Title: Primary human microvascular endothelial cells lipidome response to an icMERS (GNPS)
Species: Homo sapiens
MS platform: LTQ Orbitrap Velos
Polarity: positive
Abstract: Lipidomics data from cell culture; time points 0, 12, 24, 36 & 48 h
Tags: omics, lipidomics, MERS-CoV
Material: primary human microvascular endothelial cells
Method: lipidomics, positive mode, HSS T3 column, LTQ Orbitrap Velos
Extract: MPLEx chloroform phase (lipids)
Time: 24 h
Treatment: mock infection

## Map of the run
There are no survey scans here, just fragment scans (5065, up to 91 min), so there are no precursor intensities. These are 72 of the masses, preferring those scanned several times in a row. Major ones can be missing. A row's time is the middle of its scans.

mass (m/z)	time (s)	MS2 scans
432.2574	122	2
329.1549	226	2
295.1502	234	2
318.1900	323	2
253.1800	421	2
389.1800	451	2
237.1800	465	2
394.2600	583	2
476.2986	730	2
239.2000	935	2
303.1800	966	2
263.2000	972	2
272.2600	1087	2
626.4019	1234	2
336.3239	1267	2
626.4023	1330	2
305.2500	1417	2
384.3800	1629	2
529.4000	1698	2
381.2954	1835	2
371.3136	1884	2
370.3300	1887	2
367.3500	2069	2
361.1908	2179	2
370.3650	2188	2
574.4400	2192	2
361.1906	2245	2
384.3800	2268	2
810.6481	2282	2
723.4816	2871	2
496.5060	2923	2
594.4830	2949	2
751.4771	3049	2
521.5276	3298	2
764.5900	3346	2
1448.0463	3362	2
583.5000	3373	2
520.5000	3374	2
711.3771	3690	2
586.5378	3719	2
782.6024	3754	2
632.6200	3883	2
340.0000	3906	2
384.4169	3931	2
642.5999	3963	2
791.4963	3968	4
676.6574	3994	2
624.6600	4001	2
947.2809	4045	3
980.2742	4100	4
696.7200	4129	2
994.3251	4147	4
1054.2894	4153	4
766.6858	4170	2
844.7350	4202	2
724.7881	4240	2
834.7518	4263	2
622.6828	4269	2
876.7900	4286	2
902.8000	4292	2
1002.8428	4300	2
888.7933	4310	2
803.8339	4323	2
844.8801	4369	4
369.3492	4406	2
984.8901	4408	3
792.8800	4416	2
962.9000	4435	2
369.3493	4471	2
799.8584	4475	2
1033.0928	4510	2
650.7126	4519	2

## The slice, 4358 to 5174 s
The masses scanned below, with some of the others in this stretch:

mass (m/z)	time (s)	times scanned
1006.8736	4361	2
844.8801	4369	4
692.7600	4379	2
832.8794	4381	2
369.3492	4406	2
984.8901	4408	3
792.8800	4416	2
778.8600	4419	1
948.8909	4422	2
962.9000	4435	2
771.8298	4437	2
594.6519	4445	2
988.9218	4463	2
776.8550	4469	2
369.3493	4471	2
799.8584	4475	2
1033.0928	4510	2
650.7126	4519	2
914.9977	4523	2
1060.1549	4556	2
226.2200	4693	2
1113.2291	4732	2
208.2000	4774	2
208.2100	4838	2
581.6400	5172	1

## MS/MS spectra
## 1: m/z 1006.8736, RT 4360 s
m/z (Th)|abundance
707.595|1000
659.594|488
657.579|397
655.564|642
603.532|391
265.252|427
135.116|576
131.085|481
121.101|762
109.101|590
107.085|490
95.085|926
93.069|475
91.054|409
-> Lipid: TG 62:7 (C65H112O6, [M+NH4]+).
Fragment ions:
m/z 91.054 C7H7+
m/z 93.069 C7H9+
m/z 95.085 C7H11+
m/z 107.085 C8H11+
m/z 109.101 C8H13+
m/z 121.101 C9H13+
m/z 131.085 C10H11+
m/z 135.116 C10H15+
m/z 265.252 C18H33O+
m/z 603.532 C39H71O4+
m/z 655.564 C43H75O4+
m/z 657.579 C43H77O4+
m/z 659.594 C43H79O4+
m/z 707.595 C47H79O4+

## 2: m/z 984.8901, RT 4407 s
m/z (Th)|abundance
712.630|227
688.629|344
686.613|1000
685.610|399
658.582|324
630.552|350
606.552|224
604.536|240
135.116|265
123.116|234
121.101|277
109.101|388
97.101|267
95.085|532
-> [M+NH4]+ of TG 60:4, C63H114O6 (rule-based lipid annotation). Only the total of carbons and double bonds is known.
Fragment ions:
m/z 95.085 C7H11+
m/z 97.101 C7H13+
m/z 109.101 C8H13+
m/z 121.101 C9H13+
m/z 123.116 C9H15+
m/z 135.116 C10H15+
m/z 685.610 C45H81O4+

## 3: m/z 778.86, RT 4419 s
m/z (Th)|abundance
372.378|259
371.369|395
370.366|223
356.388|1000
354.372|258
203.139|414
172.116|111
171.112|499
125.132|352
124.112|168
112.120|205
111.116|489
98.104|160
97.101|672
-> Small ions: 125.132 C9H17+, 124.112 C8H14N+, 111.116 C8H15+, 97.101 C7H13+. Formula: undetermined. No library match.

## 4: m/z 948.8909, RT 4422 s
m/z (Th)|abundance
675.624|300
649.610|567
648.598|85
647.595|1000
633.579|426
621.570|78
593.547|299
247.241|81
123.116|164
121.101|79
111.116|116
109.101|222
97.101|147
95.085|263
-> [M+NH4]+ of TG 57:1, C60H114O6 (rule-based lipid annotation).
Fragment ions:
m/z 95.085 C7H11+
m/z 97.101 C7H13+
m/z 109.101 C8H13+
m/z 111.116 C8H15+
m/z 121.101 C9H13+
m/z 123.116 C9H15+
m/z 247.241 C18H31+
m/z 593.547 C38H73O4+
m/z 633.579 C41H77O4+
m/z 647.595 C42H79O4+
m/z 649.610 C42H81O4+
m/z 675.624 C44H83O4+

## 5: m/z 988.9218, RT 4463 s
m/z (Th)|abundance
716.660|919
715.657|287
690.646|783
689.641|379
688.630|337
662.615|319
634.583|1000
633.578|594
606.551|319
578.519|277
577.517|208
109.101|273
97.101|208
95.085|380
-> Level 3: TG 60:2 | C63H118O6 | [M+NH4]+.
Fragment ions:
m/z 95.085 C7H11+
m/z 97.101 C7H13+
m/z 109.101 C8H13+
m/z 577.517 C37H69O4+
m/z 633.578 C41H77O4+
m/z 689.641 C45H85O4+
m/z 715.657 C47H87O4+

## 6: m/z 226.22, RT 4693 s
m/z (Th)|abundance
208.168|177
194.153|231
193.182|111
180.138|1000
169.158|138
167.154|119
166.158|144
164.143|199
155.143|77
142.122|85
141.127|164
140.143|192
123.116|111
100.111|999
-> Formula: undetermined. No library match.

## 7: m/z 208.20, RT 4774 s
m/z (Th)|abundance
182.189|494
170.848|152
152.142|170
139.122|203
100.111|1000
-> Formula: undetermined. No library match.

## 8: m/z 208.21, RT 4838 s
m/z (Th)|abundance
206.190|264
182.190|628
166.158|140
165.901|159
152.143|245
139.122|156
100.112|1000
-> Formula: undetermined. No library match.

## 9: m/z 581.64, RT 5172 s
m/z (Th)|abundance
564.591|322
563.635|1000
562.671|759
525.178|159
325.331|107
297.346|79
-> Likely inorganic or metal-containing ion.

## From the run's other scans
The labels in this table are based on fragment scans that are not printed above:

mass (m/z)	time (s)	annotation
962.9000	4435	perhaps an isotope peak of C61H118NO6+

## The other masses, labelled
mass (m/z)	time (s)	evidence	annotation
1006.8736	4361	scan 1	TG 62:7, C65H112O6 [M+NH4]+
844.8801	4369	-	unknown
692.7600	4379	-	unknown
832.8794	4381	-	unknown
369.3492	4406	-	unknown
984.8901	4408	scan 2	TG 60:4, C63H114O6 [M+NH4]+
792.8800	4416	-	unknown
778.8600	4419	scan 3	unknown
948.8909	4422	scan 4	TG 57:1, C60H114O6 [M+NH4]+
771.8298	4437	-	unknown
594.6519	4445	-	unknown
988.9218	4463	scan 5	TG 60:2, C63H118O6 [M+NH4]+
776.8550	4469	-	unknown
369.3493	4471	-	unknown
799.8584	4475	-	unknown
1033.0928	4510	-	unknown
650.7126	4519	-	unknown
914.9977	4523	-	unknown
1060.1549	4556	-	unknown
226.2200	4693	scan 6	unknown
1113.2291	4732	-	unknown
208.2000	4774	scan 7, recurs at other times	unknown (perhaps background, or a peak's tail)
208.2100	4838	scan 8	unknown
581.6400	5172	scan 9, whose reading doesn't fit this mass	unknown